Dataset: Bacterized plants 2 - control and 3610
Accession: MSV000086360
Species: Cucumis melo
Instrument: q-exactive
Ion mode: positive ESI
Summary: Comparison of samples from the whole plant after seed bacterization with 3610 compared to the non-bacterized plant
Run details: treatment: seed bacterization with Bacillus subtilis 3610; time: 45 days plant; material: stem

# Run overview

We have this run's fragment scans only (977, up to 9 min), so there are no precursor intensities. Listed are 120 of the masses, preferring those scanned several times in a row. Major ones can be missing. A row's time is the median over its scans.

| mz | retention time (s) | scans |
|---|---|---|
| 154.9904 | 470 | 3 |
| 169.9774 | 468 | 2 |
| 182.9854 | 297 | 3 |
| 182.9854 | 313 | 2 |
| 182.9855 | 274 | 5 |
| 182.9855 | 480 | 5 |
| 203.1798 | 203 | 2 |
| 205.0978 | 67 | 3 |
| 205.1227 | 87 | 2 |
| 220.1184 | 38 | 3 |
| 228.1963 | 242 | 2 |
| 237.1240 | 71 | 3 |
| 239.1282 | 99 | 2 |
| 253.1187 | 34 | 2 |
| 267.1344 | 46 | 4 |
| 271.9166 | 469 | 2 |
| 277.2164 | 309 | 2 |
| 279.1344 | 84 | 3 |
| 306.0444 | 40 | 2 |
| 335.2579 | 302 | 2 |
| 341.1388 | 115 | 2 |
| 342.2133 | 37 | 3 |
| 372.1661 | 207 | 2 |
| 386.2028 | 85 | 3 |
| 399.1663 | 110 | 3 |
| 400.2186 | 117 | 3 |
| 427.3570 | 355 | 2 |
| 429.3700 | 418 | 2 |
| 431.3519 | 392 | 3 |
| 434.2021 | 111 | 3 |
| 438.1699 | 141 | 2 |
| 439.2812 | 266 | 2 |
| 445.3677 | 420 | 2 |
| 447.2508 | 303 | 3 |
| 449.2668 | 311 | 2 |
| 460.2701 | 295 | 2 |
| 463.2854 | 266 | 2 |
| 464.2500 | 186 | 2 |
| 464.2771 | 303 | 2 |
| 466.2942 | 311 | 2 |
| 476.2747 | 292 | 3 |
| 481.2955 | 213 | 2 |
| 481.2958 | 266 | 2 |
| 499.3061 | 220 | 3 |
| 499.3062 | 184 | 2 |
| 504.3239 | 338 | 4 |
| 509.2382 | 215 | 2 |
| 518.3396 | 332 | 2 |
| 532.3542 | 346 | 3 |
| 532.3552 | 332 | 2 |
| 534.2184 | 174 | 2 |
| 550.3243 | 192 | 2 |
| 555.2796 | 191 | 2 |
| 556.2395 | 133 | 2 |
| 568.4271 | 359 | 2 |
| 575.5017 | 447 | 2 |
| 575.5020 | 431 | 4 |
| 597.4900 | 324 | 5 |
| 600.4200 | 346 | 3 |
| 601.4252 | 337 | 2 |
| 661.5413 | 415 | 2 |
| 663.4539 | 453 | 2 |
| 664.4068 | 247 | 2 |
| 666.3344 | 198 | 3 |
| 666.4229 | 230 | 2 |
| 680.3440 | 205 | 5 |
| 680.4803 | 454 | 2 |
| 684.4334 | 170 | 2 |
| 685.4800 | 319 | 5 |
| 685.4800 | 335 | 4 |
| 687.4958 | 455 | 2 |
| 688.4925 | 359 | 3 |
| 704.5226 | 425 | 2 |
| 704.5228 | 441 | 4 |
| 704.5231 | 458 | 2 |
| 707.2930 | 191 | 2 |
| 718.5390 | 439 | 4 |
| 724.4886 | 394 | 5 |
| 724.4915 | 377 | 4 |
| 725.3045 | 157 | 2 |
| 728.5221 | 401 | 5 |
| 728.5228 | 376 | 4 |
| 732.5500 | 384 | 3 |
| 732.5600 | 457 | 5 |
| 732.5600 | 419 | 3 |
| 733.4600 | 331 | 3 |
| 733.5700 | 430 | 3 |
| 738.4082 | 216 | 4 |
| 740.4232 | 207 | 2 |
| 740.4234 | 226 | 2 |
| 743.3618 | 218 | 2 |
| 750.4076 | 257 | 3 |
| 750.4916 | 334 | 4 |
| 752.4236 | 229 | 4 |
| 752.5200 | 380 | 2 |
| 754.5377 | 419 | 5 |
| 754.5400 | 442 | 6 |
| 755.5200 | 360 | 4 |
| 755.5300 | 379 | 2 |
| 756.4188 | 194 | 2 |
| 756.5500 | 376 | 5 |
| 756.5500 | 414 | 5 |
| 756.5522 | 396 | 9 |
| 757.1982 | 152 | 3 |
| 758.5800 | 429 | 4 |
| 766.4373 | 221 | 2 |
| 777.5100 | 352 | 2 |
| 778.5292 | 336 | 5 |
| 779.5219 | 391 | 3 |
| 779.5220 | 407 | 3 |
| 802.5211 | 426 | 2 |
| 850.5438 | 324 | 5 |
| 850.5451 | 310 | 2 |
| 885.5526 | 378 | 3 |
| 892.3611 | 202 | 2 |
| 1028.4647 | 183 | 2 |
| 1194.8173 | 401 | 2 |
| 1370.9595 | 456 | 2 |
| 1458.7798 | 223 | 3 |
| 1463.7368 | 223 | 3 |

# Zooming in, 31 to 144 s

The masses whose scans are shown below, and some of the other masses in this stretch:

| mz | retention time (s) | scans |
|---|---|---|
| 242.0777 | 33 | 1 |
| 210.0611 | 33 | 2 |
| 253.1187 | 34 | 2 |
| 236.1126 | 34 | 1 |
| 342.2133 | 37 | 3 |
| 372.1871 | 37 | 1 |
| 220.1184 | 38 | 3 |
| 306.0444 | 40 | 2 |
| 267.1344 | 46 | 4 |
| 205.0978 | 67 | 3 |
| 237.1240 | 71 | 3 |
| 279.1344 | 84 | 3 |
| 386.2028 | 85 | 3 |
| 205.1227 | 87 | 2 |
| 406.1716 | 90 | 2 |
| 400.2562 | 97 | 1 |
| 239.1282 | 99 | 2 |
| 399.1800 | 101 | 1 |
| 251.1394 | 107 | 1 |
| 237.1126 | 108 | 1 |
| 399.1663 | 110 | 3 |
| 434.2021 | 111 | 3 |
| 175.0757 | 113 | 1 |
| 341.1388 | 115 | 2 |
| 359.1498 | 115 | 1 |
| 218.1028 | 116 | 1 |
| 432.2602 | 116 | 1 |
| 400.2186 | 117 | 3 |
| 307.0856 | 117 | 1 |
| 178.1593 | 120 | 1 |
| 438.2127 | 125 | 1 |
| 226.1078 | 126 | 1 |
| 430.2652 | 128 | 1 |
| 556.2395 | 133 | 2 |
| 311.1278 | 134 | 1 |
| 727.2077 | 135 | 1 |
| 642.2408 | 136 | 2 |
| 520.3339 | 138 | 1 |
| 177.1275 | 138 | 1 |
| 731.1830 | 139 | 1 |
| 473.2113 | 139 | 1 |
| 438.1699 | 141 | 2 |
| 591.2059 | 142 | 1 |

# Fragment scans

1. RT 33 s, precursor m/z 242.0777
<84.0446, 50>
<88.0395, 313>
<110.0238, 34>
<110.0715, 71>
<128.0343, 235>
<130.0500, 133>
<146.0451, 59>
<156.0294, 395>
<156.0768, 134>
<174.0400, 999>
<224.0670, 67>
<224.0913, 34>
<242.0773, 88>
Likely formula C9H11N3O5 ([M+H]+, ion C9H12N3O5+). Likely class: Carboxylic acids and derivatives.
Peaks:
242.0773 C9H12N3O5+ precursor
224.0670 C9H10N3O4+ (loss of H2O)
174.0400 C6H8NO5+ (loss of C3H4N2)
156.0768 C6H10N3O2+ (loss of C3H2O3)
156.0294 C6H6NO4+ (loss of C3H6N2O)
146.0451 C5H8NO4+ (loss of C4H4N2O)
130.0500 C5H8NO3+ (loss of C4H4N2O2)
128.0343 C5H6NO3+ (loss of C4H6N2O2)
110.0715 C5H8N3+ (loss of C4H4O5)
88.0395 C3H6NO2+ (loss of C6H6N2O3)
84.0446 C4H6NO+ (loss of C5H6N2O4)

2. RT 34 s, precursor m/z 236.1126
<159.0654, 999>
C9H14O6, seen as [M+NH4]+; assigned to triacetin, CC(=O)OCC(COC(C)=O)OC(C)=O.
Chance of each structure for C9H14O6 [M+NH4]+:
triacetin, CC(=O)OCC(COC(C)=O)OC(C)=O (0.91)
not listed (0.09)
Peaks:
159.0654 C7H11O4+ (loss of C2H7NO2)

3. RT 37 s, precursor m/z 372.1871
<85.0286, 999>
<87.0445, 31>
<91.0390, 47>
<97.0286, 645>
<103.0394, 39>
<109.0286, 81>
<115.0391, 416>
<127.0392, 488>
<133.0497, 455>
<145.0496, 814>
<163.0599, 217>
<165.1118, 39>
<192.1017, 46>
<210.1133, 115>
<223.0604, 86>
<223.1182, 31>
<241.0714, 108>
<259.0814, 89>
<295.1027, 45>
Likely formula C14H26O10 ([M+NH4]+, ion C14H30NO10+). Likely class: Organooxygen compounds.
Chance of each structure for C14H26O10 [M+NH4]+:
CCCOC1OC(COC2OCC(O)C(O)C2O)C(O)C(O)C1O (0.17)
CC(C)OC1OC(COC2OCC(O)C(O)C2O)C(O)C(O)C1O (0.04)
CC(C)OC1OC(COC2OCC(O)(CO)C2O)C(O)C(O)C1O (0.03)
not listed (0.76)
Peaks:
295.1027 C11H19O9+
259.0814 C11H15O7+
241.0714 C11H13O6+
210.1133 C11H16NO3+
192.1017 C11H14NO2+
163.0599 C6H11O5+
145.0496 C6H9O4+
133.0497 C5H9O4+
127.0392 C6H7O3+
115.0391 C5H7O3+
109.0286 C6H5O2+
97.0286 C5H5O2+
91.0390 C3H7O3+
85.0286 C4H5O2+

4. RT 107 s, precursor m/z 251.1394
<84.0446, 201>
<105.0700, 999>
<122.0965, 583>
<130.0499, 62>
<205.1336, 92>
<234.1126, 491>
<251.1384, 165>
Likely formula C13H18N2O3 ([M+H]+, ion C13H19N2O3+). Likely class: Carboxylic acids and derivatives.
Chance of each structure for C13H18N2O3 [M+H]+:
2-amino-5-oxo-5-(2-phenylethylamino)pentanoic acid, NC(CCC(=O)NCCc1ccccc1)C(=O)O (in silico) (0.23)
not listed (0.77)
Peaks:
251.1384 C13H19N2O3+ precursor
234.1126 C13H16NO3+ (loss of NH3)
205.1336 C12H17N2O+ (loss of CH2O2)
130.0499 C5H8NO3+ (loss of C8H11N)
122.0965 C8H12N+ (loss of C5H7NO3)
105.0700 C8H9+ (loss of C5H10N2O3)
84.0446 C4H6NO+ (loss of C9H13NO2)

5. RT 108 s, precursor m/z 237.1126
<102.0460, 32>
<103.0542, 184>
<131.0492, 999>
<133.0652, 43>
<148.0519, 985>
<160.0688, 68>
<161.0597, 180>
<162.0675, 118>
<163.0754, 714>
Composition C13H17O4+; not identified further.
Peaks:
163.0754 C10H11O2+ (loss of C3H6O2)
162.0675 C10H10O2+•
161.0597 C10H9O2+ (loss of C3H8O2)
148.0519 C9H8O2+•
133.0652 C9H9O+ (loss of C4H8O3)
131.0492 C9H7O+ (loss of C4H10O3)
103.0542 C8H7+ (loss of C5H10O4)

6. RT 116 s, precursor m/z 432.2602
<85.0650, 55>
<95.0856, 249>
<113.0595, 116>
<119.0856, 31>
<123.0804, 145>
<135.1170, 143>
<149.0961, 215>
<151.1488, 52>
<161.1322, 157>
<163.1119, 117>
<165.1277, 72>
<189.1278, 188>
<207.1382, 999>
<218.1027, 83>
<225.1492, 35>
Likely formula C21H34O8 ([M+NH4]+, ion C21H38NO8+).
Peaks:
218.1027 C9H16NO5+
207.1382 C13H19O2+
189.1278 C13H17O+
165.1277 C11H17O+
163.1119 C11H15O+
161.1322 C12H17+
151.1488 C11H19+
149.0961 C10H13O+
135.1170 C10H15+
123.0804 C8H11O+
113.0595 C6H9O2+
95.0856 C7H11+
85.0650 C5H9O+

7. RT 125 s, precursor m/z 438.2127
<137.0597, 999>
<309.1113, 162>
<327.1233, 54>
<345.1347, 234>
Likely formula C22H28O8 ([M+NH4]+, ion C22H32NO8+).
Peaks:
345.1347 C19H21O6+
327.1233 C19H19O5+
309.1113 C19H17O4+
137.0597 C8H9O2+

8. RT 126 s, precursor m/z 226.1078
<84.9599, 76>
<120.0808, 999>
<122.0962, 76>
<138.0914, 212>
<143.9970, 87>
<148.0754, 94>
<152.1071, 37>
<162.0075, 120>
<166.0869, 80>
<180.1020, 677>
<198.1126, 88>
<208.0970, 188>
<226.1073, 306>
Likely formula C11H15NO4 ([M+H]+, ion C11H16NO4+).
Peaks:
226.1073 C11H16NO4+ precursor
208.0970 C11H14NO3+ (loss of H2O)
198.1126 C10H16NO3+ (loss of CO)
180.1020 C10H14NO2+ (loss of CH2O2)
166.0869 C9H12NO2+ (loss of C2H4O2)
148.0754 C9H10NO+ (loss of C2H6O3)
138.0914 C8H12NO+ (loss of C3H4O3)
122.0962 C8H12N+ (loss of C3H4O4)
120.0808 C8H10N+ (loss of C3H6O4)

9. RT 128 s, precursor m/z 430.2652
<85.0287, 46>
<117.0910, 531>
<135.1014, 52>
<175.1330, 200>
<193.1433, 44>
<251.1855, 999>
Likely formula C18H36O10 ([M+NH4]+, ion C18H40NO10+). Likely class: Organooxygen compounds.
Peaks:
251.1855 C12H27O5+ (loss of C6H13NO5)
193.1433 C9H21O4+
175.1330 C9H19O3+
135.1014 C6H15O3+
117.0910 C6H13O2+
85.0287 C4H5O2+

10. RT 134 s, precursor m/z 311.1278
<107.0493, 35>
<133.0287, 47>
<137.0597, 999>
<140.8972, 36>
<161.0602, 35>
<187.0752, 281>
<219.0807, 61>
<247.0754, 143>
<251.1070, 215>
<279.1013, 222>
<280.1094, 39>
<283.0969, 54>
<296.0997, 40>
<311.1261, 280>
Composition C19H19O4+; not identified further.
Peaks:
311.1261 C19H19O4+ precursor
283.0969 C17H15O4+ (loss of C2H4)
279.1013 C18H15O3+ (loss of CH4O)
251.1070 C17H15O2+ (loss of C2H4O2)
247.0754 C17H11O2+
219.0807 C16H11O+ (loss of C3H8O3)
187.0752 C12H11O2+ (loss of C7H8O2)
137.0597 C8H9O2+ (loss of C11H10O2)
133.0287 C8H5O2+ (loss of C11H14O2)

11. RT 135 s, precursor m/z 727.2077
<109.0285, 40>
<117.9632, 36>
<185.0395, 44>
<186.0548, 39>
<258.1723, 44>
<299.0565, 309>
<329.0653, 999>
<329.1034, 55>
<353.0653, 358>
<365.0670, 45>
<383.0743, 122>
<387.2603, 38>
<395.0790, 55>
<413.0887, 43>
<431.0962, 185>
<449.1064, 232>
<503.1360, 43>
Likely formula C32H38O19 ([M+H]+, ion C32H39O19+). Likely class: Flavonoids.
Peaks:
449.1064 C21H21O11+
431.0962 C21H19O10+
413.0887 C21H17O9+
365.0670 C20H13O7+
353.0653 C19H13O7+
329.1034 C18H17O6+
329.0653 C17H13O7+
299.0565 C16H11O6+

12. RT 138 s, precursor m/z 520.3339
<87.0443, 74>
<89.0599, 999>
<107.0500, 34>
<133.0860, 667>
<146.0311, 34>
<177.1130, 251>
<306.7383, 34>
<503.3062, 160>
Putatively undecaethylene glycol (C22H46O12, [M+NH4]+): OCCOCCOCCOCCOCCOCCOCCOCCOCCOCCOCCO. (Organic oxygen compounds > Organooxygen compounds).
Peaks:
503.3062 C22H47O12+ (loss of NH3)
177.1130 C8H17O4+
133.0860 C6H13O3+
89.0599 C4H9O2+
87.0443 C4H7O2+

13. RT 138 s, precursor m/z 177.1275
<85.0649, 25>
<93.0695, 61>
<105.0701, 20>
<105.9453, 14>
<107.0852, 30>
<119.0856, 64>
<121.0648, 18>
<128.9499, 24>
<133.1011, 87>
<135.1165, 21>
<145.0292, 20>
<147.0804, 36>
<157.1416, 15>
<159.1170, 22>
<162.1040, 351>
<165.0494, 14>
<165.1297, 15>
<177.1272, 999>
Composition C12H17O+; not identified further.
Peaks:
177.1272 C12H17O+ precursor
162.1040 C11H14O+•
159.1170 C12H15+ (loss of H2O)
147.0804 C10H11O+ (loss of C2H6)
135.1165 C10H15+ (loss of C2H2O)
133.1011 C10H13+ (loss of C2H4O)
121.0648 C8H9O+ (loss of C4H8)
119.0856 C9H11+ (loss of C3H6O)
107.0852 C8H11+ (loss of C4H6O)
105.0701 C8H9+ (loss of C4H8O)
93.0695 C7H9+ (loss of C5H8O)
85.0649 C5H9O+ (loss of C7H8)

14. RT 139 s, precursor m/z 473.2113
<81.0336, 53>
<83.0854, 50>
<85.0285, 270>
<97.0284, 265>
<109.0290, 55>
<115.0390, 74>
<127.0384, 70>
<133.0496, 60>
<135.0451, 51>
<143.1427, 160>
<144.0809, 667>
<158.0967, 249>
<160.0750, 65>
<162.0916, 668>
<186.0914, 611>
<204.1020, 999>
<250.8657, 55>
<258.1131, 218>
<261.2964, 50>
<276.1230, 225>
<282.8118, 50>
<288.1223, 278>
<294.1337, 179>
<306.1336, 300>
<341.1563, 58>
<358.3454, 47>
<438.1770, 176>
Likely formula C21H29NO10 ([M+NH4]+, ion C21H33N2O10+).
Peaks:
438.1770 C21H28NO9+ (loss of H2O + NH3)
341.1563 C12H25N2O9+ (loss of C9H8O)
306.1336 C16H20NO5+ (loss of C5H13NO5)
294.1337 C15H20NO5+ (loss of C6H13NO5)
276.1230 C15H18NO4+ (loss of C6H15NO6)
258.1131 C15H16NO3+
204.1020 C12H14NO2+
186.0914 C12H12NO+
162.0916 C10H12NO+
160.0750 C10H10NO+
158.0967 C11H12N+
144.0809 C10H10N+
143.1427 C9H19O+
135.0451 C8H7O2+
133.0496 C5H9O4+
127.0384 C6H7O3+
115.0390 C5H7O3+
109.0290 C6H5O2+
97.0284 C5H5O2+
85.0285 C4H5O2+
83.0854 C6H11+
81.0336 C5H5O+

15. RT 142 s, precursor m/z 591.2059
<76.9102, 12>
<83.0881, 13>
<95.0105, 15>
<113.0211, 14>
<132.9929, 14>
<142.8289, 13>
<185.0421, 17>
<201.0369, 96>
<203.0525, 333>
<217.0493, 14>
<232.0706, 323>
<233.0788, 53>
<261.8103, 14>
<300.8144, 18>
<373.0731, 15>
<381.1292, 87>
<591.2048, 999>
Likely formula C27H36O13 ([M+Na]+, ion C27H36NaO13+).
Chance of each structure for C27H36O13 [M+Na]+:
Guaiacylglycerol beta-sinapyl ether 7-O-glucoside, COc1cc(C(OC2OC(CO)C(O)C(O)C2O)C(CO)Oc2c(OC)cc(C=CCO)cc2OC)ccc1O (0.46)
COc1cc(C=CCO)ccc1OC(CO)C(OC1OC(CO)C(O)C(O)C1O)c1cc(OC)c(O)c(OC)c1 (0.13)
Citrusin B, COc1cc(C(O)C(CO)Oc2c(OC)cc(C=CCO)cc2OC)ccc1OC1OC(CO)C(O)C(O)C1O (0.06)
not listed (0.35)
Peaks:
591.2048 C27H36NaO13+ precursor
373.0731 C13H18NaO11+
233.0788 C11H14NaO4+
232.0706 C11H13NaO4+•
217.0493 C12H9O4+
203.0525 C6H12NaO6+
201.0369 C6H10NaO6+
185.0421 C6H10NaO5+
113.0211 C3H6NaO3+
95.0105 C3H4NaO2+

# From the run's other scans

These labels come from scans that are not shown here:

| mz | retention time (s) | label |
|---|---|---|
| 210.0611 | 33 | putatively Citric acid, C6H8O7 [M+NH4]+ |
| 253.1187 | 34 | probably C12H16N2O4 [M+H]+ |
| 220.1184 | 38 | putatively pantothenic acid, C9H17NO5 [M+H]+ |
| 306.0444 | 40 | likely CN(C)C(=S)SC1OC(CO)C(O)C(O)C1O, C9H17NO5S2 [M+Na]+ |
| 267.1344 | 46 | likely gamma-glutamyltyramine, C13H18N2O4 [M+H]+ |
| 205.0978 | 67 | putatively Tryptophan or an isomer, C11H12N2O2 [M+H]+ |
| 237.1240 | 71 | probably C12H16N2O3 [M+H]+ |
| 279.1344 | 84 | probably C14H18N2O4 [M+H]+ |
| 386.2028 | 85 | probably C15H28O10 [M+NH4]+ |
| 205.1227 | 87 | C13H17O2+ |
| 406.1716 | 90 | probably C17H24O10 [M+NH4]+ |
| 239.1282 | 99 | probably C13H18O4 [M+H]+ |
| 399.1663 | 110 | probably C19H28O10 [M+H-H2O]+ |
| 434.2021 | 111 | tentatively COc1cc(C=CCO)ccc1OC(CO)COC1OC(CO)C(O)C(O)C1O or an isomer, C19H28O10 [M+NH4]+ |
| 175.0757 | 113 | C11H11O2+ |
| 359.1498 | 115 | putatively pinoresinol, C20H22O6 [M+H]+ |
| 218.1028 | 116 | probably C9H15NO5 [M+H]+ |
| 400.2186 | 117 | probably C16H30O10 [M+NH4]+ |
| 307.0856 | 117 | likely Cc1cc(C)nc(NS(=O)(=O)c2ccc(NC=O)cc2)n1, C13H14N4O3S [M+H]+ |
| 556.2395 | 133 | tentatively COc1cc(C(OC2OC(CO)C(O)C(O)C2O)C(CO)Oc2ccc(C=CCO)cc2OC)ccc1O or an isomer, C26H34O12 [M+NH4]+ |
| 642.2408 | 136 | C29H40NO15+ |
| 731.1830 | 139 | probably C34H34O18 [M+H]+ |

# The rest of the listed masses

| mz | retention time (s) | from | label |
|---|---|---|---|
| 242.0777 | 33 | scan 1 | probably C9H11N3O5 [M+H]+ |
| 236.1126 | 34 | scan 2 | triacetin, C9H14O6 [M+NH4]+ |
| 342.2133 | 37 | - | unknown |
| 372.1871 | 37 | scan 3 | probably C14H26O10 [M+NH4]+ |
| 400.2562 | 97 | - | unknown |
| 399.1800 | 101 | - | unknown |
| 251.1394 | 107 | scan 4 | probably C13H18N2O3 [M+H]+ |
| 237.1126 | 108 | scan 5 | C13H17O4+ |
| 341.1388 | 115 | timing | probably [M+H-H2O]+ of the molecule that gives 359.1498 (putatively pinoresinol) |
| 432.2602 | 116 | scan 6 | probably C21H34O8 [M+NH4]+ |
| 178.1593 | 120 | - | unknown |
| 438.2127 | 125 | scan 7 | probably C22H28O8 [M+NH4]+ |
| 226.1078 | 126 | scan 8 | probably C11H15NO4 [M+H]+ |
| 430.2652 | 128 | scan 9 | probably C18H36O10 [M+NH4]+ |
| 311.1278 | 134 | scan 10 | C19H19O4+ |
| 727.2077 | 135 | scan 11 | probably C32H38O19 [M+H]+ |
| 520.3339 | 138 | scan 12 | putatively undecaethylene glycol, C22H46O12 [M+NH4]+, usually a lab contaminant |
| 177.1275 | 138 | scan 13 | C12H17O+ |
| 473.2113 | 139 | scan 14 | probably C21H29NO10 [M+NH4]+ |
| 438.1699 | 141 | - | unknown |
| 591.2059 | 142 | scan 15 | probably C27H36O13 [M+Na]+ |

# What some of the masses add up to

- At 115 s, 2 masses probably come from one molecule, putatively pinoresinol (C20H22O6): 359.1498 [M+H]+ and 341.1388 [M+H-H2O]+.